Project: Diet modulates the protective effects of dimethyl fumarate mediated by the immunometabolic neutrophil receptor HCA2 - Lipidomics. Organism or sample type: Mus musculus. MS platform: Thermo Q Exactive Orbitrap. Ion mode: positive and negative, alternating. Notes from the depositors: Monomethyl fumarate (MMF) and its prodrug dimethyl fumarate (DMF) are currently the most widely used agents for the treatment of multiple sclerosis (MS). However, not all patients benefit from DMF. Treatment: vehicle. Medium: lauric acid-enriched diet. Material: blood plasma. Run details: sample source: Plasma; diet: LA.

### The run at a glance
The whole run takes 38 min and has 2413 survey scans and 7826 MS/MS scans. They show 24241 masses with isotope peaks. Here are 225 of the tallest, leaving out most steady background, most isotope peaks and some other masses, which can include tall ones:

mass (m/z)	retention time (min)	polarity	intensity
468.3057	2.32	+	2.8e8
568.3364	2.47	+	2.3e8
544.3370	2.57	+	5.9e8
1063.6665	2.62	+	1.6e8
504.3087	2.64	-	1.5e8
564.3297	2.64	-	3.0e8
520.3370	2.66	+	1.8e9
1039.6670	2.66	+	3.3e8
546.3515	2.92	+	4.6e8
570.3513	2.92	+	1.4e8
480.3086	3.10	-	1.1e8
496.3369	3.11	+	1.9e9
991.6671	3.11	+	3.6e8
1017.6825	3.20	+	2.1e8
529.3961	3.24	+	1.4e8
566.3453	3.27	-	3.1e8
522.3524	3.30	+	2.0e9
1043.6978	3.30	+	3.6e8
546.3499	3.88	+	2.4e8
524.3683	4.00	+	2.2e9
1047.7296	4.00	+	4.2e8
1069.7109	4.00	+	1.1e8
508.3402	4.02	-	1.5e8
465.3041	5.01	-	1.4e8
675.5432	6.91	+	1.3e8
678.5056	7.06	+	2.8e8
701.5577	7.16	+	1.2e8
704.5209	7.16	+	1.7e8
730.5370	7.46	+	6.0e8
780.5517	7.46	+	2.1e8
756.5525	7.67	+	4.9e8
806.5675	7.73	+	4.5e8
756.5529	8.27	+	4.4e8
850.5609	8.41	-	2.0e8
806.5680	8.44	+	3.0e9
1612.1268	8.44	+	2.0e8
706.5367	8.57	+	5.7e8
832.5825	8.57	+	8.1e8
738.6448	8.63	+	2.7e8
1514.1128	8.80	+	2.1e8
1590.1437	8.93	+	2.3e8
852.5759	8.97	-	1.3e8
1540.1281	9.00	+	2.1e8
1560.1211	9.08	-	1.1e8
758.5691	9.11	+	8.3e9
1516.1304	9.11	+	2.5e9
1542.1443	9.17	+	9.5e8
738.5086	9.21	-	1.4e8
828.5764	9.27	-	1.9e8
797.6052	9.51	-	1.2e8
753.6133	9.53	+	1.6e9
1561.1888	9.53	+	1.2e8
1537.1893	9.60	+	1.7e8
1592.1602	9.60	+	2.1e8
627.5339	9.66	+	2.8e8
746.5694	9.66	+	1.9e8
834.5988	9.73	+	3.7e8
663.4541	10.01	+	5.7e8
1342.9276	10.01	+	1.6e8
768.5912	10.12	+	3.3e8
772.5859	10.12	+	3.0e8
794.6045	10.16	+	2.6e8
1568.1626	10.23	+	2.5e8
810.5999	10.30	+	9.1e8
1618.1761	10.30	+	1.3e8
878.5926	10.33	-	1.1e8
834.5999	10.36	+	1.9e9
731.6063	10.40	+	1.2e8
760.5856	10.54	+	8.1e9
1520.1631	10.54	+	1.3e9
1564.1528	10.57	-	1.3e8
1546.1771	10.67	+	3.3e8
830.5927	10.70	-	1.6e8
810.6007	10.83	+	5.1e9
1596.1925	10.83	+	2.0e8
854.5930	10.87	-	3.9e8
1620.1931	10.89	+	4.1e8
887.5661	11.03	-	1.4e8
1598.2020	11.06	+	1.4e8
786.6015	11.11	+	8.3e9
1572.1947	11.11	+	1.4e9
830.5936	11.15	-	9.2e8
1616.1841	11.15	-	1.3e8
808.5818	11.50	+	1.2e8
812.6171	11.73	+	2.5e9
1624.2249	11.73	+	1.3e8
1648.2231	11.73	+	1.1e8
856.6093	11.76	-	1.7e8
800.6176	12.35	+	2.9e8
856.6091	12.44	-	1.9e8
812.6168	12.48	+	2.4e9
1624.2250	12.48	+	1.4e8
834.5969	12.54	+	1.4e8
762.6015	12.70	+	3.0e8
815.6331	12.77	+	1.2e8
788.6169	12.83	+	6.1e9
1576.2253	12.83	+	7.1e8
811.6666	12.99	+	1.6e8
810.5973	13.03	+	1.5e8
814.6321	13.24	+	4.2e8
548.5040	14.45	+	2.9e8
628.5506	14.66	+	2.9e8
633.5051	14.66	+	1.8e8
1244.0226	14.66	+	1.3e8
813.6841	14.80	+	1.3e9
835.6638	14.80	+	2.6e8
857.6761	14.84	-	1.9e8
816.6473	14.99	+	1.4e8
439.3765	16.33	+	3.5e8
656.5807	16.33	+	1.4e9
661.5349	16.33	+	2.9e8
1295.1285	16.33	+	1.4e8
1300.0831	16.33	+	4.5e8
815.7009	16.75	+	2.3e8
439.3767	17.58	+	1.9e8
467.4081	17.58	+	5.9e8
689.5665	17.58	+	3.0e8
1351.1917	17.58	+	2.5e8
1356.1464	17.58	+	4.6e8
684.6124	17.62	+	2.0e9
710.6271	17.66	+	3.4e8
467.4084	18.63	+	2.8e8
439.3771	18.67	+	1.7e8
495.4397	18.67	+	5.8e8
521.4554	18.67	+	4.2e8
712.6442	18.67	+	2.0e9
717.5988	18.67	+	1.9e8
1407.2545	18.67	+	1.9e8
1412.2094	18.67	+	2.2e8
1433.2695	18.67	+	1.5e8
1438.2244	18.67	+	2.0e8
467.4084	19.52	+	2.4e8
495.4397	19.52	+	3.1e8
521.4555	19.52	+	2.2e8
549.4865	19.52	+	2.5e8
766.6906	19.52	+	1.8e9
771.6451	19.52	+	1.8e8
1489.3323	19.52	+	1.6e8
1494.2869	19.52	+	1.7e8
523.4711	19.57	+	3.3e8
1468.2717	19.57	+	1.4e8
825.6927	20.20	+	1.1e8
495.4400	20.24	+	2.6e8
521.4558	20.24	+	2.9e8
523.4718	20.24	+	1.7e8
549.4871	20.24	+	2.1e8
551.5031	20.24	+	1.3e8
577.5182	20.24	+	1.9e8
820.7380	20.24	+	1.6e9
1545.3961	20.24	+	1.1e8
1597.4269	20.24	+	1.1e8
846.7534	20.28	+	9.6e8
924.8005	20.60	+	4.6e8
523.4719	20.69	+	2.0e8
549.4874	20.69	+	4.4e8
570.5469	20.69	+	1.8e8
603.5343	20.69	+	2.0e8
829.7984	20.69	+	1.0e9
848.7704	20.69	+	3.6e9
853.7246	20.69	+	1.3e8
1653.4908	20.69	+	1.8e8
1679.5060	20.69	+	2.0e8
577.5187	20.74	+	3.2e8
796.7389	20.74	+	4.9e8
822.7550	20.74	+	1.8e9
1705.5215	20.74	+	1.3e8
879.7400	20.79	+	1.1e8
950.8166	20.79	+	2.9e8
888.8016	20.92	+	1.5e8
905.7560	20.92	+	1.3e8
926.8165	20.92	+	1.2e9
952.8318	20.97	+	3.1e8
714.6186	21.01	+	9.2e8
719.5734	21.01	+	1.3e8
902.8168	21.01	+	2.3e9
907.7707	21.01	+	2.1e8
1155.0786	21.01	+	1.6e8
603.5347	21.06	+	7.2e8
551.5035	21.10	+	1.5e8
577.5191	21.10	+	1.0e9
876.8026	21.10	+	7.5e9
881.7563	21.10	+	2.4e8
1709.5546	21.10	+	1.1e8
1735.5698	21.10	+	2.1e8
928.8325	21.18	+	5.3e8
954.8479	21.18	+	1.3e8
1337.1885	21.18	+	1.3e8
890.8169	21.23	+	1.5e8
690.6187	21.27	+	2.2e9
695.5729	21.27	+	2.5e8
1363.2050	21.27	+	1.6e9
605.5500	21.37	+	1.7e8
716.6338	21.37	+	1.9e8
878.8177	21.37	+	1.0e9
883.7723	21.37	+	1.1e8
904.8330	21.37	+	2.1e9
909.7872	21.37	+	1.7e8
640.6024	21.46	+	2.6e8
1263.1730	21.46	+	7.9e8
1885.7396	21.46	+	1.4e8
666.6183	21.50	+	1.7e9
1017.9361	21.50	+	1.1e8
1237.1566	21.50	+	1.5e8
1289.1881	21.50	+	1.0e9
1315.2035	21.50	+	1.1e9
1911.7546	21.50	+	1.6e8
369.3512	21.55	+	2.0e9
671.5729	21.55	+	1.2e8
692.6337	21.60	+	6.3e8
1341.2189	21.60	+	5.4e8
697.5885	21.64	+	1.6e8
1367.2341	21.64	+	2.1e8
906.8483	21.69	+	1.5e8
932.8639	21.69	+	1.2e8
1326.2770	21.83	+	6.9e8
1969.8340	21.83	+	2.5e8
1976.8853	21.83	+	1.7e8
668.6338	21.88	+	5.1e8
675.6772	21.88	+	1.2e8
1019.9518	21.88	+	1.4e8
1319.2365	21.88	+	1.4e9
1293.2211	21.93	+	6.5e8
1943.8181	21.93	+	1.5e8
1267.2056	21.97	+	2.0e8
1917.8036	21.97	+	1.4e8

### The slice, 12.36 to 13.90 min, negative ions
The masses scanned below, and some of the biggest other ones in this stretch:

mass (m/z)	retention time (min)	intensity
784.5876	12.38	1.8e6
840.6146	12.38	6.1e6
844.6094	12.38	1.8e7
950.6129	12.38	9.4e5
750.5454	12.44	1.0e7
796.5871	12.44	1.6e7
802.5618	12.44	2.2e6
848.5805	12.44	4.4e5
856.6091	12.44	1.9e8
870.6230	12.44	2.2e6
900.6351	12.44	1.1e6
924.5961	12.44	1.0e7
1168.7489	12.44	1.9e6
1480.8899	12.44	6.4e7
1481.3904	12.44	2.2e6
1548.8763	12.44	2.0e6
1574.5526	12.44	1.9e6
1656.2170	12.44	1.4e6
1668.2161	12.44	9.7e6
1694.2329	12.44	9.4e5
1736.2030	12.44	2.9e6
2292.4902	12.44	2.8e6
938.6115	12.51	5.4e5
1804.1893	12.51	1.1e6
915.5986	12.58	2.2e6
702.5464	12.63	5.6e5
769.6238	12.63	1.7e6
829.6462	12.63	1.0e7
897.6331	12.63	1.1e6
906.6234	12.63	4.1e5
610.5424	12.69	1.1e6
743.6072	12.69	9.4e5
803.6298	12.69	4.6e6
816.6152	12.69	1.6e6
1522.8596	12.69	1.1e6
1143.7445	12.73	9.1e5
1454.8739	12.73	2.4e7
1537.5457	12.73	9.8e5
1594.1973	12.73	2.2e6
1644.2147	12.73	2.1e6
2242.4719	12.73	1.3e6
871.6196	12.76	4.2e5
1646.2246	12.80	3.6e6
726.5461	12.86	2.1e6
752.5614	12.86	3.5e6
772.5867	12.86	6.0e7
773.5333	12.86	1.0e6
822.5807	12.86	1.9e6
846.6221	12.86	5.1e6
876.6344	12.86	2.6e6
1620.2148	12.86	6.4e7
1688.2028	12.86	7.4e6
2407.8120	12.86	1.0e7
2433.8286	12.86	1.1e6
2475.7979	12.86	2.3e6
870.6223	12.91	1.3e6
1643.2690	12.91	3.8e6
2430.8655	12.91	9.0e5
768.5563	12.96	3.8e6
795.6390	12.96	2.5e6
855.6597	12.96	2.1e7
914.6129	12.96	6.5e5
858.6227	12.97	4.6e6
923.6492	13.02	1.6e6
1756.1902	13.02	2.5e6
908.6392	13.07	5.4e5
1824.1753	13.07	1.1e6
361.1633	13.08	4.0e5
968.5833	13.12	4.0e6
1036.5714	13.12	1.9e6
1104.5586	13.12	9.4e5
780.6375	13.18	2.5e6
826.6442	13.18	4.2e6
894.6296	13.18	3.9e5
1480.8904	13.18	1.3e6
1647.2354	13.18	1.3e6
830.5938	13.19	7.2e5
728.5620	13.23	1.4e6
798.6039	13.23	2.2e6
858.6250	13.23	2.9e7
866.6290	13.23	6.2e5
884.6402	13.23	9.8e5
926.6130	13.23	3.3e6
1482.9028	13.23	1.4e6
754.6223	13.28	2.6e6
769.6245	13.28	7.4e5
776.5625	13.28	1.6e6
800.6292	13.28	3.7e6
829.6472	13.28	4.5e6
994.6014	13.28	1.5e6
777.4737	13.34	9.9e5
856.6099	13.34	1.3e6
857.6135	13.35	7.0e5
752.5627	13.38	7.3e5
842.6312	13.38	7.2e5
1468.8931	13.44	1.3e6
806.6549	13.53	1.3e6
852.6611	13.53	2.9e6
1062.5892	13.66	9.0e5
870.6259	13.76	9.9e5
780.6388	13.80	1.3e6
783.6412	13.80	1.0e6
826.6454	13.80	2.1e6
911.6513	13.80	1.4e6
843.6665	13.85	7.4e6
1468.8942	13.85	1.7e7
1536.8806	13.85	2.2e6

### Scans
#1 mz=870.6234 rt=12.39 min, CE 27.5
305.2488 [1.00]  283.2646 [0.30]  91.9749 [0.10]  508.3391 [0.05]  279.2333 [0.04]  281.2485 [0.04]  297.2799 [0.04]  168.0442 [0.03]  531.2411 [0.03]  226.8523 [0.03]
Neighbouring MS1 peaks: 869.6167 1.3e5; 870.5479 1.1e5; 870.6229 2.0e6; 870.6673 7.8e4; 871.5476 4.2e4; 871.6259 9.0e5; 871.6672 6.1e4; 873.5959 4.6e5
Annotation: Likely formula C47H88NO8P ([M+HCOO]-, ion C48H89NO10P-). (p = 0.95). Class: Glycerophospholipids.
Peak assignments:
  508.3391 C25H51NO7P-
  305.2488 C20H33O2-
  283.2646 C18H35O2-
  281.2485 C18H33O2-
  279.2333 C18H31O2-

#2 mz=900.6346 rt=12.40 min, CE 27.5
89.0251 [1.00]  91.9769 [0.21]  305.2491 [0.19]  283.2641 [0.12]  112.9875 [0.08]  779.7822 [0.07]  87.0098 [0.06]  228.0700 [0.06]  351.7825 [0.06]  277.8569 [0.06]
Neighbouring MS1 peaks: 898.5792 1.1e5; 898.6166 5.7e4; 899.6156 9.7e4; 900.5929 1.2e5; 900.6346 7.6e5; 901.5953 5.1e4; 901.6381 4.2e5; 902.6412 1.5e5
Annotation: The ion is C49H91NO11P-. Another ion of the same compound would help confirm this. (p = 0.90).
Peak assignments:
  305.2491 C20H33O2-
  283.2641 C18H35O2-
  112.9875 C4HO4-
  89.0251 C3H5O3-
  87.0098 C3H3O3-

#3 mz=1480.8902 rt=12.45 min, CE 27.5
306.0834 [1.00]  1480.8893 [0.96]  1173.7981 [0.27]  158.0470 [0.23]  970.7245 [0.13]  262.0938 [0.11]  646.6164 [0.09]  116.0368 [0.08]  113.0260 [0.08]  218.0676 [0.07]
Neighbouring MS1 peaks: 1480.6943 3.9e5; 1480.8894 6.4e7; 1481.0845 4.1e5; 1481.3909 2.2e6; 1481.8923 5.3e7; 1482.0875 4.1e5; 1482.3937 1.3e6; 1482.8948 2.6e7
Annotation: Ion formula probably C73H130N3O27-. (p = 0.83).
Peak assignments:
  1480.8893 C73H130N3O27- (precursor)
  306.0834 C11H16NO9-
  262.0938 C10H16NO7-
  218.0676 C8H12NO6-
  158.0470 C6H8NO4-
  116.0368 C4H6NO3-
  113.0260 C5H5O3-

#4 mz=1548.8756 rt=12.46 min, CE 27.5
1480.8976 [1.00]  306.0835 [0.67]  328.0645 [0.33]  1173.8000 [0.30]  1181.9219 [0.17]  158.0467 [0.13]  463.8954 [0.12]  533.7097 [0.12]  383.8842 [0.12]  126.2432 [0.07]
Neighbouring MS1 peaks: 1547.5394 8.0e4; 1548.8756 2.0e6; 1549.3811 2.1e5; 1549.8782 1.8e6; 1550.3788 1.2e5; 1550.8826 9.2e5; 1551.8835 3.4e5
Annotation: Likely formula C73H131N3O27 ([M-H+HCOONa]-, ion C74H131N3NaO29-). Another ion of the same compound would help confirm this. (p = 0.77).
Peak assignments:
  158.0467 C6H8NO4-

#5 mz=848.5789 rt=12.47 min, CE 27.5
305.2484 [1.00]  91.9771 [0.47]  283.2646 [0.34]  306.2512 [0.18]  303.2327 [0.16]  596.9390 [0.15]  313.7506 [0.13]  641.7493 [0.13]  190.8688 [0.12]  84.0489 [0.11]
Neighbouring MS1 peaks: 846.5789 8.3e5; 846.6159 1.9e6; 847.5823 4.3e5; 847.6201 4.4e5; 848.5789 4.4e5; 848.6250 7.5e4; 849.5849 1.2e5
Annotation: Likely the lipid PC 40:6;O (C48H84NO9P, [M-H]-). (p = 0.70).
Peak assignments:
  305.2484 C20H33O2-
  303.2327 C20H31O2-
  283.2646 C18H35O2-

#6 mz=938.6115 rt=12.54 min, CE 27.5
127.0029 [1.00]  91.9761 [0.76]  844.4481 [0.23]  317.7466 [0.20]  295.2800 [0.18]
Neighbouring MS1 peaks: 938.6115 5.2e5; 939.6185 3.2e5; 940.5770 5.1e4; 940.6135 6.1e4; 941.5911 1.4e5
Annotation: Comes out with scan 1, and the two masses fit one molecule, C47H88NO8P, as [M+HCOO]- there and [M+HCOO+HCOONa]- here. That would make the ion C49H90NNaO12P-.

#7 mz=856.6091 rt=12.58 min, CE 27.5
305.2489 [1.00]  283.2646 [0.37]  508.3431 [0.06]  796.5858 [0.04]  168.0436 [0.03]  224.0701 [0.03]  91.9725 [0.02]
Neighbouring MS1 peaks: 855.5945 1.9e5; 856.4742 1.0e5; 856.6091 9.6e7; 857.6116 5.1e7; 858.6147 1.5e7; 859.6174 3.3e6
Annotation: PC 18:0_20:3, C46H86NO8P, [M+HCOO]-; phosphatidylcholine by its class-specific fragments.
Peak assignments:
  796.5858 C45H83NO8P-
  508.3431 C25H51NO7P-
  305.2489 C20H33O2-
  283.2646 C18H35O2-

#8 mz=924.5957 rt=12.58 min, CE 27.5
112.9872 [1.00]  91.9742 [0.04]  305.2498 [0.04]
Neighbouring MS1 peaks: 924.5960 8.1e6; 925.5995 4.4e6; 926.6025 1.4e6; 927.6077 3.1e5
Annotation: Comes out with scan 7, and together they fit one molecule, C46H86NO8P, as [M+HCOO]- there and [M+HCOO+HCOONa]- here. So this ion is probably C48H88NNaO12P-.

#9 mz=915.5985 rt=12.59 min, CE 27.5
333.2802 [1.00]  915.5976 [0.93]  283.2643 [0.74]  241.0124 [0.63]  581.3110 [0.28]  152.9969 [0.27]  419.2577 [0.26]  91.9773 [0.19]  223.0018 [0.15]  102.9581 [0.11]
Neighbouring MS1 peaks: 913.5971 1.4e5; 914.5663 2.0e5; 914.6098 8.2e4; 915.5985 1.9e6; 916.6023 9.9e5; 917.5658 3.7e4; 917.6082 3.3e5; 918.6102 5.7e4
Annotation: Lipid: PI 18:0_22:3 (C49H89O13P, [M-H]-).
Peak assignments:
  915.5976 C49H88O13P- (precursor)
  581.3110 C27H50O11P-
  333.2802 C22H37O2-
  283.2643 C18H35O2-
  241.0124 C6H10O8P-
  223.0018 C6H8O7P-
  152.9969 C3H6O5P-
  102.9581 C2O3P-

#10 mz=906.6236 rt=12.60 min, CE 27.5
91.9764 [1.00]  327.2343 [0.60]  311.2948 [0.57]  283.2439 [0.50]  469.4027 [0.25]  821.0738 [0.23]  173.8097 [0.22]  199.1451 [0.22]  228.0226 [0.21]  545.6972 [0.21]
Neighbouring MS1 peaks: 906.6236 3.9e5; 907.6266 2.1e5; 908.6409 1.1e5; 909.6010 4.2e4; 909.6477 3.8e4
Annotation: Ion formula probably C51H89NO10P-. (p = 0.71).
Peak assignments:
  469.4027 C32H53O2-
  311.2948 C20H39O2-
  283.2439 C21H31-

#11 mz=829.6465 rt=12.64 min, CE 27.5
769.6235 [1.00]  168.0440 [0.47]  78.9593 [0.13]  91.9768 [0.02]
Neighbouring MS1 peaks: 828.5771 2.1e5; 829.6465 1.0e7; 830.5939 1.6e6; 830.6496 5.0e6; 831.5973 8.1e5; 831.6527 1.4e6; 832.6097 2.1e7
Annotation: Lipid SM 40:2;O2 (C45H89N2O6P, [M+HCOO]-); chains and positions are not fixed. (p = 0.91).
Peak assignments:
  769.6235 C44H86N2O6P-
  168.0440 C4H11NO4P-
  78.9593 O3P-

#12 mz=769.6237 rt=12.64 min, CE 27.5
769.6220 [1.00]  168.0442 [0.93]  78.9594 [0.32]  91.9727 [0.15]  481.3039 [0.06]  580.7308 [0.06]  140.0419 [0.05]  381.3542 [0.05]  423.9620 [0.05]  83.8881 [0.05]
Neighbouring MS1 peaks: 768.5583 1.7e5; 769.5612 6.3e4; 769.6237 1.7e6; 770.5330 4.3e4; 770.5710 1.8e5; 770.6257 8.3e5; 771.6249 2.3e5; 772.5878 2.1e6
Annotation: Elutes with scan 11, whose fragments include this mass, so it may be a piece formed before the scan. Without that clue: The ion is C44H86N2O6P-. Another ion of the same compound would help confirm this. (p = 0.94).
Peak assignments:
  769.6220 C44H86N2O6P- (precursor)
  381.3542 C28H45-
  168.0442 C4H11NO4P-
  78.9594 O3P-

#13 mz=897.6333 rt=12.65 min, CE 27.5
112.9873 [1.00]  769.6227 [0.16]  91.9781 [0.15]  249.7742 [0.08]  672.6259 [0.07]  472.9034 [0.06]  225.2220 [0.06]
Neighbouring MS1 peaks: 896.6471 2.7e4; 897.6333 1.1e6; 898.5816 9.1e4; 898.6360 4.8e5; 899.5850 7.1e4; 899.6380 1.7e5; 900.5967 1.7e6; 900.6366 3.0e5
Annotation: Appears at about the same time as scan 11, and the two masses fit one molecule, C45H89N2O6P, as [M+HCOO]- there and [M+HCOO+HCOONa]- here. The ion is then C47H91N2NaO10P-.
Peak assignments:
  225.2220 C15H29O-

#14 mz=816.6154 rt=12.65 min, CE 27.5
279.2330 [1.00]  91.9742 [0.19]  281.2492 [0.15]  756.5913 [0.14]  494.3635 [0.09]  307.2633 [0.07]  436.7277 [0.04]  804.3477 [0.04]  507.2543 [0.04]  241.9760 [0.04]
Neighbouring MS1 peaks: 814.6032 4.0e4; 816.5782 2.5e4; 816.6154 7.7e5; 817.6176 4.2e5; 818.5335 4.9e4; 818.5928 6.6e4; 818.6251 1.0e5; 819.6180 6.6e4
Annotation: Likely formula C44H86NO7P ([M+HCOO]-, ion C45H87NO9P-). (p = 0.95). Class: Glycerophospholipids.
Peak assignments:
  756.5913 C43H83NO7P-
  494.3635 C25H53NO6P-
  307.2633 C20H35O2-
  281.2492 C18H33O2-
  279.2330 C18H31O2-

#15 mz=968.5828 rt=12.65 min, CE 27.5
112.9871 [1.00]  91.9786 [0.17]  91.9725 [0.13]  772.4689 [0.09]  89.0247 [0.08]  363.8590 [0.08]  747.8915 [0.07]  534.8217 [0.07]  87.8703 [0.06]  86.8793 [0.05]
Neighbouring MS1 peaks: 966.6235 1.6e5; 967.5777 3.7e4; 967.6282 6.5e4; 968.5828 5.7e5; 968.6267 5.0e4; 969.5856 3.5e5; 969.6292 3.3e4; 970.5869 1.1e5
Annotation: Ion formula probably C49H86F3NO12P-. Another ion of the same compound would help confirm this. (p = 0.72).
Peak assignments:
  89.0247 C3H5O3-

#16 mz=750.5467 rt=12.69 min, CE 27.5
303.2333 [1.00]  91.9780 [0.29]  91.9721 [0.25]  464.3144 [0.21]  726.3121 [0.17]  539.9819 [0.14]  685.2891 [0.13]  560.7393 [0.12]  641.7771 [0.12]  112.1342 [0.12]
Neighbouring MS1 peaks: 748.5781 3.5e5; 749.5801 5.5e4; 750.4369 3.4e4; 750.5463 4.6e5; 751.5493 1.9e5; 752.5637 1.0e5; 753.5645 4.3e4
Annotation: A weak lead: PE O-38:5, C43H78NO7P, [M-H]-. Much of the strong signal is not assigned to this ion.

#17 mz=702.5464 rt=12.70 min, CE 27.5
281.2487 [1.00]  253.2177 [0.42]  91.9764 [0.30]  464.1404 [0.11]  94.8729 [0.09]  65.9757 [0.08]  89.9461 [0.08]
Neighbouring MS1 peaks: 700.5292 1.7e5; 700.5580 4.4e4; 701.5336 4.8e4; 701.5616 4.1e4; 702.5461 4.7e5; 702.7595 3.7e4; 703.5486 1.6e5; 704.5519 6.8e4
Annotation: Likely the lipid PE O-34:1 (C39H78NO7P, [M-H]-). A better scan would help confirm this. (p = 0.75).
Peak assignments:
  281.2487 C18H33O2-
  253.2177 C16H29O2-

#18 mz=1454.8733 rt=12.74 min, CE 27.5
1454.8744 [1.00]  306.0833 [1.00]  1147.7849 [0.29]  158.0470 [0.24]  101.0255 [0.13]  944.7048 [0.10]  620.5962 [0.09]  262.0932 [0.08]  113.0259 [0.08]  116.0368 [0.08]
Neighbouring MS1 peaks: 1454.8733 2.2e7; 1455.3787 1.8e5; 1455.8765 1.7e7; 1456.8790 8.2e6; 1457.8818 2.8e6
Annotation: Ion formula probably C71H128N3O27-. (p = 0.86).
Peak assignments:
  1454.8744 C71H128N3O27- (precursor)
  306.0833 C11H16NO9-
  262.0932 C10H16NO7-
  158.0470 C6H8NO4-
  116.0368 C4H6NO3-
  113.0259 C5H5O3-
  101.0255 C4H5O3-

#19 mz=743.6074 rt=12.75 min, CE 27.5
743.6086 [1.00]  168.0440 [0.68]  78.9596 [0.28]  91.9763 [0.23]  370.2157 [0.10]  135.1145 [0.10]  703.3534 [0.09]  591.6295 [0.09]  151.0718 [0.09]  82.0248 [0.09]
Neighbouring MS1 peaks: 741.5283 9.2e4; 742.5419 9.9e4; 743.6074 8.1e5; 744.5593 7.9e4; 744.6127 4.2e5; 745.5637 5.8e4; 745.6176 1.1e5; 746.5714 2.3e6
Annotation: A weak lead: SM 37:1;O2, C42H85N2O6P, [M-H]-. (p = 0.54).
Peak assignments:
  743.6086 C42H84N2O6P- (precursor)
  168.0440 C4H11NO4P-
  135.1145 C5H15N2O2-
  78.9596 O3P-

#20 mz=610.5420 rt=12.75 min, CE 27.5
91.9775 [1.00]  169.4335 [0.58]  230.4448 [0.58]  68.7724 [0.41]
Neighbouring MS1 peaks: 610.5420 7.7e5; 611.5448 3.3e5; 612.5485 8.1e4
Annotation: Ion formula probably C37H72NO5-. A better scan would help confirm this. Much of the strong signal is not assigned to this ion.

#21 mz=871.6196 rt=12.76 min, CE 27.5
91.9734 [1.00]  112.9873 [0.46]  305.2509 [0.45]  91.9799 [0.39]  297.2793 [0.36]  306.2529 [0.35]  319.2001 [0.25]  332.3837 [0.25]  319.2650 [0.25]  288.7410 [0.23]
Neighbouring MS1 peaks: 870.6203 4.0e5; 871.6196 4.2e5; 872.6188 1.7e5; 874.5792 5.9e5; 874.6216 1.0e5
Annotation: Ion formula probably C48H89NO10P-. The selected precursor is its M+1 isotope peak.

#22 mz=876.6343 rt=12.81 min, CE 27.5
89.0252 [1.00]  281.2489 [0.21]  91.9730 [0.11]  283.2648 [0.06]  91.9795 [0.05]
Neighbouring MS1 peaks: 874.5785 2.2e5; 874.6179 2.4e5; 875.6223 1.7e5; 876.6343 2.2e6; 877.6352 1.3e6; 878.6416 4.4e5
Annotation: Ion formula probably C47H91NO11P-. Another ion of the same compound would help confirm this. (p = 0.79).
Peak assignments:
  283.2648 C18H35O2-
  281.2489 C18H33O2-
  89.0252 C3H5O3-

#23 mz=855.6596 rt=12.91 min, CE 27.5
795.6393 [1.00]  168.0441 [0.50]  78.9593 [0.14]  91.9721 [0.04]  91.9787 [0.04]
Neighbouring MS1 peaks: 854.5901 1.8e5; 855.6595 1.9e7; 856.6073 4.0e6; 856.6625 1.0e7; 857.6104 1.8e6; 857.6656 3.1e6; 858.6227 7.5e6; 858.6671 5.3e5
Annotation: Level 3: SM 42:3;O2 | C47H91N2O6P | [M+HCOO]-.
Peak assignments:
  795.6393 C46H88N2O6P-
  168.0441 C4H11NO4P-
  78.9593 O3P-

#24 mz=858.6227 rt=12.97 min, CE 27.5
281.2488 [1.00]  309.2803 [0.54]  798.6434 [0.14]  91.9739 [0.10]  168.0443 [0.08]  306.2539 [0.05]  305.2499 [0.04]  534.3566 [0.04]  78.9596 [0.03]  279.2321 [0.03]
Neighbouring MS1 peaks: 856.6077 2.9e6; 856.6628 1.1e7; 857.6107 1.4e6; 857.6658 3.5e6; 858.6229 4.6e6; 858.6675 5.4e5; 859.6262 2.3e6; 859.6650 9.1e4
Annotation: Likely formula C46H88NO8P ([M+HCOO]-, ion C47H89NO10P-). (p = 0.96). Class: Glycerophospholipids.
Peak assignments:
  309.2803 C20H37O2-
  305.2499 C20H33O2-
  281.2488 C18H33O2-
  168.0443 C4H11NO4P-

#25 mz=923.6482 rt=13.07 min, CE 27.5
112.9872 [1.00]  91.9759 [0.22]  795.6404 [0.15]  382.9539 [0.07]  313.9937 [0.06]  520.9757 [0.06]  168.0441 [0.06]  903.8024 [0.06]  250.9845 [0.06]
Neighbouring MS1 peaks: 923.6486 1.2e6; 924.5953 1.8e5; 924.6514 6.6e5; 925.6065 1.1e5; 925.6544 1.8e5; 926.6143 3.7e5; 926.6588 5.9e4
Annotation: Elutes with scan 23, and together they fit one molecule, C47H91N2O6P, as [M+HCOO]- there and [M+HCOO+HCOONa]- here. The ion is then C49H93N2NaO10P-.

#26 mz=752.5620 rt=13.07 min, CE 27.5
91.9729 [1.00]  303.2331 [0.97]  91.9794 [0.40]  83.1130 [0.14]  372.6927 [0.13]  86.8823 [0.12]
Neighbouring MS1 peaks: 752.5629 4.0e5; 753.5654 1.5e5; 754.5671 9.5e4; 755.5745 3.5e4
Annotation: Ion formula probably C43H79NO7P-. Much of the strong signal is not assigned to this ion.

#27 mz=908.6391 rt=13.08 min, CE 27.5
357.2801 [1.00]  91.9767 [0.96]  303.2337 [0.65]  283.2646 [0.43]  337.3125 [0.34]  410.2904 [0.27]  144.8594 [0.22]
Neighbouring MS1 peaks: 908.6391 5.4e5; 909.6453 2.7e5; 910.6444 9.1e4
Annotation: Likely the lipid PC 42:5 (C50H90NO8P, [M+HCOO]-). (p = 0.79).
Peak assignments:
  410.2904 C23H40NO5-
  357.2801 C24H37O2-
  337.3125 C22H41O2-
  303.2337 C20H31O2-
  283.2646 C18H35O2-

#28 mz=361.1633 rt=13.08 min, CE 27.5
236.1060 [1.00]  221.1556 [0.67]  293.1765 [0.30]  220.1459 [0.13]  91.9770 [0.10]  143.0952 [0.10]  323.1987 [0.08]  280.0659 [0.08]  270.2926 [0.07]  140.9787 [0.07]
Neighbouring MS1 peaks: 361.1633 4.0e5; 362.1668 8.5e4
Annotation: Ion formula probably C18H26NaO6-. Another ion of the same compound would help confirm this. (p = 0.72).
Peak assignments:
  221.1556 C14H21O2-

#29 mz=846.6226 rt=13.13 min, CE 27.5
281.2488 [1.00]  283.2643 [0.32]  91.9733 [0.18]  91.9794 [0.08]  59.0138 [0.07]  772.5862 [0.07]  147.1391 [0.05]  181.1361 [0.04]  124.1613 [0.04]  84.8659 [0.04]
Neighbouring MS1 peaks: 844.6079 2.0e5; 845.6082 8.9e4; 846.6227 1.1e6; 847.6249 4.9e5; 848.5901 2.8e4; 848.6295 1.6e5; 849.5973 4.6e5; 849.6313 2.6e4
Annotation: Lipid: PC 18:0_18:1 (C44H86NO8P, [M+CH3COO]-).
Peak assignments:
  772.5862 C43H83NO8P-
  283.2643 C18H35O2-
  281.2488 C18H33O2-
  147.1391 C8H19O2-
  59.0138 C2H3O2-

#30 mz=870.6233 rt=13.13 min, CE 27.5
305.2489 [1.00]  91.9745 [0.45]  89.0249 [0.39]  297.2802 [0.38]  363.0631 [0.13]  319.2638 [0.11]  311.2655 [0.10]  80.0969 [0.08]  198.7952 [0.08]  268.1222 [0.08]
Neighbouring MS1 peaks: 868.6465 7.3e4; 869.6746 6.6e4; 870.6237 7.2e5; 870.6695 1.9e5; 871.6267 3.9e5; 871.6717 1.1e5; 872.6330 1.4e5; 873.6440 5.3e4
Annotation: Ion formula probably C48H89NO10P-.
Peak assignments:
  363.0631 C17H16O7P-
  319.2638 C21H35O2-
  305.2489 C20H33O2-
  297.2802 C19H37O2-
  268.1222 C13H18NO5-
  89.0249 C3H5O3-

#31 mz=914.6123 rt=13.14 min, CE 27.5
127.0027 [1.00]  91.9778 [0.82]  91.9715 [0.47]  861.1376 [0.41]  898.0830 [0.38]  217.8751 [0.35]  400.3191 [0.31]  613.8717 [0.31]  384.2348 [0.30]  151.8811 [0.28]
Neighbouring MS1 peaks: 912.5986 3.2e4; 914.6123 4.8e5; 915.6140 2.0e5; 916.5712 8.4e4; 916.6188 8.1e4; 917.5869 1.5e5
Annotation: Ion formula probably C47H90NNaO12P-. Another ion of the same compound would help confirm this. Much of the strong signal is not assigned to this ion.

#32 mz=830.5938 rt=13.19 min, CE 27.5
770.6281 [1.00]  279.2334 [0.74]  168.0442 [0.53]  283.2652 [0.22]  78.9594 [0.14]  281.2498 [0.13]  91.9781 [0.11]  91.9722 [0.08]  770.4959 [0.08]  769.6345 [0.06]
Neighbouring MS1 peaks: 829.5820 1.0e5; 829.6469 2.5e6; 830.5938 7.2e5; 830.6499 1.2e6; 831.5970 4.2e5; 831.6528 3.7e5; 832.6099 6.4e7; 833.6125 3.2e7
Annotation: The ion is C45H85NO10P-. (p = 0.98) Class: Glycerophospholipids. The spectrum may be mixed.
Peak assignments:
  283.2652 C18H35O2-
  281.2498 C18H33O2-
  279.2334 C18H31O2-
  168.0442 C4H11NO4P-
  78.9594 O3P-

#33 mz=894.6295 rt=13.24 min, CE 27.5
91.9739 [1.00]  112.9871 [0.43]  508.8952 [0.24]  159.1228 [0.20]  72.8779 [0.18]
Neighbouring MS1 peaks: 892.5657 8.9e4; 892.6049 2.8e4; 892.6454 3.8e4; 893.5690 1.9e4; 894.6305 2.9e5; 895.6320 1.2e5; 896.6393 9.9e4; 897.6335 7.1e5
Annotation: The ion is C48H87F3NO10-. Another ion of the same compound would help confirm this.

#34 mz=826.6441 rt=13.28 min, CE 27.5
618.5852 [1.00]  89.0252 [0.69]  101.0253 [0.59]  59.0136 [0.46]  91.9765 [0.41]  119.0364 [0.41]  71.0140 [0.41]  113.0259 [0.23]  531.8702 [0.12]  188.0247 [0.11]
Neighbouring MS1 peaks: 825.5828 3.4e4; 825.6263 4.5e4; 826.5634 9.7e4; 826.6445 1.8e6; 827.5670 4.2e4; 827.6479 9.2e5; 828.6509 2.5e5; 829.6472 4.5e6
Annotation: Ion formula probably C47H88NO10-. Another ion of the same compound would help confirm this. (p = 0.82).
Peak assignments:
  618.5852 C40H76NO3-
  119.0364 C4H7O4-
  113.0259 C5H5O3-
  101.0253 C4H5O3-
  89.0252 C3H5O3-
  71.0140 C3H3O2-
  59.0136 C2H3O2-

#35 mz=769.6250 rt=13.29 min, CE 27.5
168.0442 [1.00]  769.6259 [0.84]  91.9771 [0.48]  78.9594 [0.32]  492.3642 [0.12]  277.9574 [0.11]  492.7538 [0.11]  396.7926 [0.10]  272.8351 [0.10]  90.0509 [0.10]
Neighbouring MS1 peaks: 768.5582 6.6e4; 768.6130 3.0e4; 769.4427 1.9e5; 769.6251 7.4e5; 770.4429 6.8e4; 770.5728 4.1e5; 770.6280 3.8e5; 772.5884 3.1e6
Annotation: A weak lead: SM 39:2;O2, C44H87N2O6P, [M-H]-. (p = 0.62).
Peak assignments:
  769.6259 C44H86N2O6P- (precursor)
  168.0442 C4H11NO4P-
  78.9594 O3P-

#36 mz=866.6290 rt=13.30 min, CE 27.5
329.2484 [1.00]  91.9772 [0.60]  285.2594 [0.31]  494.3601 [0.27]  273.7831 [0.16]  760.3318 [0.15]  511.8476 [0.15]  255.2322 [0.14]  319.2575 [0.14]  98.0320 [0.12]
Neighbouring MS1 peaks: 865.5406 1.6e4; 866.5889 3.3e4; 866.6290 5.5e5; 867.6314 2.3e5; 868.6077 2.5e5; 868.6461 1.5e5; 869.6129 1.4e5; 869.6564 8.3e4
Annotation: Likely the lipid PC O-40:5 (C48H88NO7P, [M+HCOO]-). (p = 0.74).
Peak assignments:
  494.3601 C25H53NO6P-
  329.2484 C22H33O2-
  285.2594 C21H33-
  255.2322 C16H31O2-

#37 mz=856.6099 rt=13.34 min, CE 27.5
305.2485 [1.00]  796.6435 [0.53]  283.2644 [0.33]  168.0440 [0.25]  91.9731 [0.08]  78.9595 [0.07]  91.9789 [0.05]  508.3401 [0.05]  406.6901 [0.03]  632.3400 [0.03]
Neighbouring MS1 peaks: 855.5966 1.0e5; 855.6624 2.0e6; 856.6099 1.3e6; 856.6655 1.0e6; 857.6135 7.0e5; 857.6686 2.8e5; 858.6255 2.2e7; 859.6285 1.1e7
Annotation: Likely the lipid PC 38:3 (C46H86NO8P, [M+HCOO]-). (p = 0.83).
Peak assignments:
  508.3401 C25H51NO7P-
  305.2485 C20H33O2-
  283.2644 C18H35O2-
  168.0440 C4H11NO4P-
  78.9595 O3P-

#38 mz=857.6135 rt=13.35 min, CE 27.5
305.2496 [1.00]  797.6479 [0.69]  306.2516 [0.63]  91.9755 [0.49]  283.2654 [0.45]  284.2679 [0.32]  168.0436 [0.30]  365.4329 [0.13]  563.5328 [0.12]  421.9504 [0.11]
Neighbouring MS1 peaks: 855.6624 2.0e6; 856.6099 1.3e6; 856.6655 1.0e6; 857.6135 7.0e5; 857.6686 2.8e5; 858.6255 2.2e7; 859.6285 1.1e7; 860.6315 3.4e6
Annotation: Likely the lipid PC 38:3 (C46H86NO8P, [M+HCOO]-). The selected precursor is its M+1 isotope peak. (p = 0.76)

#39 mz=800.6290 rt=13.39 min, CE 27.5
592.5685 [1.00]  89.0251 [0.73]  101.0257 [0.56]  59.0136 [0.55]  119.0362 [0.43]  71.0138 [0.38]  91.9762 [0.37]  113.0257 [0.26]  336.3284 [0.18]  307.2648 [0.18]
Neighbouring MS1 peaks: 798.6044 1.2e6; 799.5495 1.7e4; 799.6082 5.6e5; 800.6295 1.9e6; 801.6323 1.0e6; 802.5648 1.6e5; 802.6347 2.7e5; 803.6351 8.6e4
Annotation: Ion formula probably C45H86NO10-. (p = 0.62).
Peak assignments:
  592.5685 C38H74NO3-
  336.3284 C22H42NO-
  307.2648 C20H35O2-
  119.0362 C4H7O4-
  113.0257 C5H5O3-
  101.0257 C4H5O3-
  89.0251 C3H5O3-
  71.0138 C3H3O2-
  59.0136 C2H3O2-

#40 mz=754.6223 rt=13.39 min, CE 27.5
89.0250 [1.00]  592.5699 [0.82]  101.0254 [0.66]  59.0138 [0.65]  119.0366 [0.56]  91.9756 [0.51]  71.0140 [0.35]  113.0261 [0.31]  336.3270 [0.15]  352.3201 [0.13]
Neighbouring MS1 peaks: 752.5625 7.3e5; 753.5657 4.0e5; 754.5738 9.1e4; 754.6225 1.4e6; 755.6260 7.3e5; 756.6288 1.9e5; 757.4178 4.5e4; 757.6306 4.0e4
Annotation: Lipid HexCer 38:1;O2 (C44H85NO8, [M-H]-); chains and positions are not fixed. (p = 0.98).
Peak assignments:
  592.5699 C38H74NO3-
  336.3270 C22H42NO-
  119.0366 C4H7O4-
  113.0261 C5H5O3-
  101.0254 C4H5O3-
  89.0250 C3H5O3-
  71.0140 C3H3O2-
  59.0138 C2H3O2-

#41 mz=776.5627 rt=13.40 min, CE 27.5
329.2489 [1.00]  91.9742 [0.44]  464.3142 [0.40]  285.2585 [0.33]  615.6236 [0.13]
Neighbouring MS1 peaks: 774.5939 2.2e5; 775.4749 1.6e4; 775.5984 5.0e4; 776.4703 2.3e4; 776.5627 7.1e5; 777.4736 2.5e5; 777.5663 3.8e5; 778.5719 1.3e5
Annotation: Likely formula C45H80NO7P ([M-H]-, ion C45H79NO7P-). (p = 0.88). Class: Glycerophospholipids.
Peak assignments:
  464.3142 C23H47NO6P-
  329.2489 C22H33O2-
  285.2585 C21H33-

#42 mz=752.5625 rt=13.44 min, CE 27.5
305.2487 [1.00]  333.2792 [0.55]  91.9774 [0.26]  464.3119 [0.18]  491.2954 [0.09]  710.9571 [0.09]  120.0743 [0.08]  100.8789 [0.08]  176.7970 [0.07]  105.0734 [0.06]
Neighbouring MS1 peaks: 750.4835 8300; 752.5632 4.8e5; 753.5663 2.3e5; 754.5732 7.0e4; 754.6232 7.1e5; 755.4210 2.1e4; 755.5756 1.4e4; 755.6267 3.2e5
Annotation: Likely formula C43H80NO7P ([M-H]-, ion C43H79NO7P-). (p = 0.90). Class: Glycerophospholipids. A better scan would help confirm this.
Peak assignments:
  333.2792 C22H37O2-
  305.2487 C20H33O2-

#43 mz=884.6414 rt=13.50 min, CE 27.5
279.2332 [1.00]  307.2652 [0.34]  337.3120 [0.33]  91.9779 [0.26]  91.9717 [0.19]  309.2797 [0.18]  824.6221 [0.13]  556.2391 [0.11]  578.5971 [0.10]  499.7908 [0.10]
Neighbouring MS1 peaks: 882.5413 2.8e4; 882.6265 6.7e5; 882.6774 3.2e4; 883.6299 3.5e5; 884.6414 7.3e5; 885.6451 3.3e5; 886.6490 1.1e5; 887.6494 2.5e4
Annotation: Level 3: PC 40:3 | C48H90NO8P | [M+HCOO]-.
Peak assignments:
  824.6221 C47H87NO8P-
  337.3120 C22H41O2-
  309.2797 C20H37O2-
  307.2652 C20H35O2-
  279.2332 C18H31O2-

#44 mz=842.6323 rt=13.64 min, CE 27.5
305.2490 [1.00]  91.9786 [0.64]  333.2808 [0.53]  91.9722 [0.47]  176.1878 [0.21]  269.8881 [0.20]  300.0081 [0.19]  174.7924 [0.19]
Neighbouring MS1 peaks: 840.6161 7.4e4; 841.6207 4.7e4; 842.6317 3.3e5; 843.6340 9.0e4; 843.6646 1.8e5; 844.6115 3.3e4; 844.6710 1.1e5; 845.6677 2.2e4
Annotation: Ion formula probably C48H89ClNO8-. Another ion of the same compound would help confirm this.

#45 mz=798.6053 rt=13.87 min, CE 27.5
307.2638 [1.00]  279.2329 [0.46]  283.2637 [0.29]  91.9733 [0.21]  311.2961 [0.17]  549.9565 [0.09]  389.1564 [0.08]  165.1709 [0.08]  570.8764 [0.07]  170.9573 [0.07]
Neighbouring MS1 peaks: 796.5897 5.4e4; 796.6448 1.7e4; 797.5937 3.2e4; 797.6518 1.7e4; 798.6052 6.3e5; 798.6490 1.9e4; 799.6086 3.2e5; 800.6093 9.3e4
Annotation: Likely formula C45H86NO8P ([M-H]-, ion C45H85NO8P-). (p = 0.91). Class: Glycerophospholipids. A better scan would help confirm this.
Peak assignments:
  311.2961 C20H39O2-
  307.2638 C20H35O2-
  283.2637 C18H35O2-
  279.2329 C18H31O2-
Ranked candidates for C45H86NO8P [M-H]-:
  CCCCCC=CCC=CCCCCCCCCCC(=O)OCC(COP(=O)(O)OCCN(C)C)OC(=O)CCCCCCCCCCCCCCCCC (24%)
  CCCCCC=CCC=CCCCCCCCCCC(=O)OC(COC(=O)CCCCCCCCCCCCCCCCC)COP(=O)(O)OCCN(C)C (18%)
  none of these (58%)

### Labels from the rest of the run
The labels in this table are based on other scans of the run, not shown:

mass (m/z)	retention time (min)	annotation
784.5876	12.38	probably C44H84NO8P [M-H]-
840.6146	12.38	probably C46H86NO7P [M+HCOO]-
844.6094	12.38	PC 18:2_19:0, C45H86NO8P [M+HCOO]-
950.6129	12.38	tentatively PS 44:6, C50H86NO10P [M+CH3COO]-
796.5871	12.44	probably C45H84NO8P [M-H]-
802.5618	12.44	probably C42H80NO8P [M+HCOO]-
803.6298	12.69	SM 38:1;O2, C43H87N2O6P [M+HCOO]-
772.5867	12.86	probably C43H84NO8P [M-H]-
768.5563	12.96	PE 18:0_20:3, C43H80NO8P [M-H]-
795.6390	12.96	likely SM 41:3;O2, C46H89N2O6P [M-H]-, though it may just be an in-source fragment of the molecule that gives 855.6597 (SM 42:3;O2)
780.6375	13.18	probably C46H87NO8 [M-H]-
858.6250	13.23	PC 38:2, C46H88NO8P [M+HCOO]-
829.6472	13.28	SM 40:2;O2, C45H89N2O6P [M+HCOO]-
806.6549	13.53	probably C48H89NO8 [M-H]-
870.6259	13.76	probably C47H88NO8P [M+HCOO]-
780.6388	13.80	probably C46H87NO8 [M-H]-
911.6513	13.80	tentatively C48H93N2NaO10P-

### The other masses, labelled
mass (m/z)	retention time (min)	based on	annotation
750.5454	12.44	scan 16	tentatively PE O-38:5, C43H78NO7P [M-H]- (the spectrum may be mixed)
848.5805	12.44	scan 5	likely PC 40:6;O, C48H84NO9P [M-H]-
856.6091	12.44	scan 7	PC 18:0_20:3, C46H86NO8P [M+HCOO]-
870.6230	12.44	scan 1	probably C47H88NO8P [M+HCOO]-
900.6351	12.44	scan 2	probably C49H91NO11P-
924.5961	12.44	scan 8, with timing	probably [M+HCOO+HCOONa]- of the molecule that gives 856.6091 (PC 18:0_20:3)
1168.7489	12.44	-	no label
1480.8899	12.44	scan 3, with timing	probably [M-H]- of the molecule that gives 1548.8763 (C73H131N3O27)
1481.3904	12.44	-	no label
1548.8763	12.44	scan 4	probably C73H131N3O27 [M-H+HCOONa]-
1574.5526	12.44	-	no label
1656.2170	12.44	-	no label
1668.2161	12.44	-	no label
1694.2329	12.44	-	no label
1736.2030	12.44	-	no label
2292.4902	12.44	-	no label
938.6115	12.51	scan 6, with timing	probably [M+HCOO+HCOONa]- of the molecule that gives 870.6230 (C47H88NO8P)
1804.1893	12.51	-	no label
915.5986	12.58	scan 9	PI 18:0_22:3, C49H89O13P [M-H]-
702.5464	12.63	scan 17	likely PE O-34:1, C39H78NO7P [M-H]-
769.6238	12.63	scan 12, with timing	C44H86N2O6P-, probably an in-source fragment of the molecule that gives 829.6462 (SM 40:2;O2)
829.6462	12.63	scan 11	SM 40:2;O2, C45H89N2O6P [M+HCOO]-
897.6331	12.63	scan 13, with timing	probably [M+HCOO+HCOONa]- of the molecule that gives 829.6462 (SM 40:2;O2)
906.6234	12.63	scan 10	tentatively C51H89NO10P-
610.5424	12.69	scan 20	tentatively C37H72NO5- (the spectrum may be mixed)
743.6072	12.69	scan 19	tentatively SM 37:1;O2, C42H85N2O6P [M-H]-
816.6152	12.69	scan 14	probably C44H86NO7P [M+HCOO]-
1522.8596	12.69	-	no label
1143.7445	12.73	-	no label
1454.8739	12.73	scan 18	tentatively C71H128N3O27-
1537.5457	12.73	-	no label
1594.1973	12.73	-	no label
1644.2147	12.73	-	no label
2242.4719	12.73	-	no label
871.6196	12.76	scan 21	perhaps an isotope peak of C48H89NO10P-
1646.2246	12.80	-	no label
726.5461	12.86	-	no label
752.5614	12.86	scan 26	tentatively C43H79NO7P- (the spectrum may be mixed)
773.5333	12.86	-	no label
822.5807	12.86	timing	probably [M+Cl]- of the molecule that gives 846.6221 (PC 18:0_18:1)
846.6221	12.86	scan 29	PC 18:0_18:1, C44H86NO8P [M+CH3COO]-
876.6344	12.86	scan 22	tentatively C47H91NO11P-
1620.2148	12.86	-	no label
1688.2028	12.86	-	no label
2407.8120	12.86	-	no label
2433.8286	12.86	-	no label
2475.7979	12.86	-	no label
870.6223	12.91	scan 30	tentatively C48H89NO10P-
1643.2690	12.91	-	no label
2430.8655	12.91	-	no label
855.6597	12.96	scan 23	SM 42:3;O2, C47H91N2O6P [M+HCOO]-
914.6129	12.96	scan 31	tentatively C47H90NNaO12P- (the spectrum may be mixed)
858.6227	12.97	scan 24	probably C46H88NO8P [M+HCOO]-
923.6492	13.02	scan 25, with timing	probably [M+HCOO+HCOONa]- of the molecule that gives 855.6597 (SM 42:3;O2)
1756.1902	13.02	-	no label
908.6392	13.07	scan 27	likely PC 42:5, C50H90NO8P [M+HCOO]-
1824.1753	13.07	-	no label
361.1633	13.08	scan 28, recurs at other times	tentatively C18H26NaO6- (perhaps background, or a peak's tail)
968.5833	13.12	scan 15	tentatively C49H86F3NO12P-
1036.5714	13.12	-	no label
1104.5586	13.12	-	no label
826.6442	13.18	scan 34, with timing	probably [M+HCOO]- of the molecule that gives 780.6375 (C46H87NO8)
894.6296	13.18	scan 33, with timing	probably [M+CF3COO]- of the molecule that gives 780.6375 (C46H87NO8)
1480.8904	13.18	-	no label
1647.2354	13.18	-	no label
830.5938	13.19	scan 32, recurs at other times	C45H85NO10P- (the spectrum may be mixed) (perhaps background, or a peak's tail)
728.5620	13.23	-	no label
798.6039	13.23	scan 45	probably C45H86NO8P [M-H]-
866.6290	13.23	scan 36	likely PC O-40:5, C48H88NO7P [M+HCOO]-
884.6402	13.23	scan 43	PC 40:3, C48H90NO8P [M+HCOO]-
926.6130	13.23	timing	probably [M+HCOO+HCOONa]- of the molecule that gives 858.6250 (PC 38:2)
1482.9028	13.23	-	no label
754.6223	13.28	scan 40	HexCer 38:1;O2, C44H85NO8 [M-H]-
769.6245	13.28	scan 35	tentatively SM 39:2;O2, C44H87N2O6P [M-H]-
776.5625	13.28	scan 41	probably C45H80NO7P [M-H]-
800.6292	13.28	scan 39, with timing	probably [M+HCOO]- of the molecule that gives 754.6223 (HexCer 38:1;O2)
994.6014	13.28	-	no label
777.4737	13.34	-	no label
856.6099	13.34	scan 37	likely PC 38:3, C46H86NO8P [M+HCOO]-
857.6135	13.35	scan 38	perhaps an isotope peak of C47H87NO10P-
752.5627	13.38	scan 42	probably C43H80NO7P [M-H]-
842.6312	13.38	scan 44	tentatively C48H89ClNO8-
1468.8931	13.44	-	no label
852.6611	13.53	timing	probably [M+HCOO]- of the molecule that gives 806.6549 (C48H89NO8)
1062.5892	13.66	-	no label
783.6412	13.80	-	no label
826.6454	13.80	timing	probably [M+HCOO]- of the molecule that gives 780.6388 (C46H87NO8)
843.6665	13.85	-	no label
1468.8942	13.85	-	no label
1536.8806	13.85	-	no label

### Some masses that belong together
- At 12.44 min, 2 masses probably come from one molecule, PC 18:0_20:3 (C46H86NO8P): 856.6091 [M+HCOO]- and 924.5961 [M+HCOO+HCOONa]-.
- At 12.44 min, 2 masses probably come from one molecule, C47H88NO8P: 870.6230 [M+HCOO]- and 938.6115 [M+HCOO+HCOONa]-.
- At 12.44 min, 2 masses probably come from one molecule, C73H131N3O27: 1548.8763 [M-H+HCOONa]- and 1480.8899 [M-H]-.
- At 12.63 min, 3 masses probably come from one molecule, SM 40:2;O2 (C45H89N2O6P): 829.6462 [M+HCOO]-, 897.6331 [M+HCOO+HCOONa]- and 769.6238 fragment.
- At 12.86 min, 2 masses probably come from one molecule, PC 18:0_18:1 (C44H86NO8P): 846.6221 [M+CH3COO]- and 822.5807 [M+Cl]-.
- At 12.96 min, 2 masses probably come from one molecule, SM 42:3;O2 (C47H91N2O6P): 855.6597 [M+HCOO]- and 923.6492 [M+HCOO+HCOONa]-.
- At 13.18 min, 3 masses probably come from one molecule, C46H87NO8: 780.6375 [M-H]-, 826.6442 [M+HCOO]- and 894.6296 [M+CF3COO]-.
- At 13.23 min, 2 masses probably come from one molecule, PC 38:2 (C46H88NO8P): 858.6250 [M+HCOO]- and 926.6130 [M+HCOO+HCOONa]-.
- At 13.28 min, 2 masses probably come from one molecule, HexCer 38:1;O2 (C44H85NO8): 754.6223 [M-H]- and 800.6292 [M+HCOO]-.
- At 13.53 min, 2 masses probably come from one molecule, C48H89NO8: 806.6549 [M-H]- and 852.6611 [M+HCOO]-.
- At 13.80 min, 2 masses probably come from one molecule, C46H87NO8: 780.6388 [M-H]- and 826.6454 [M+HCOO]-.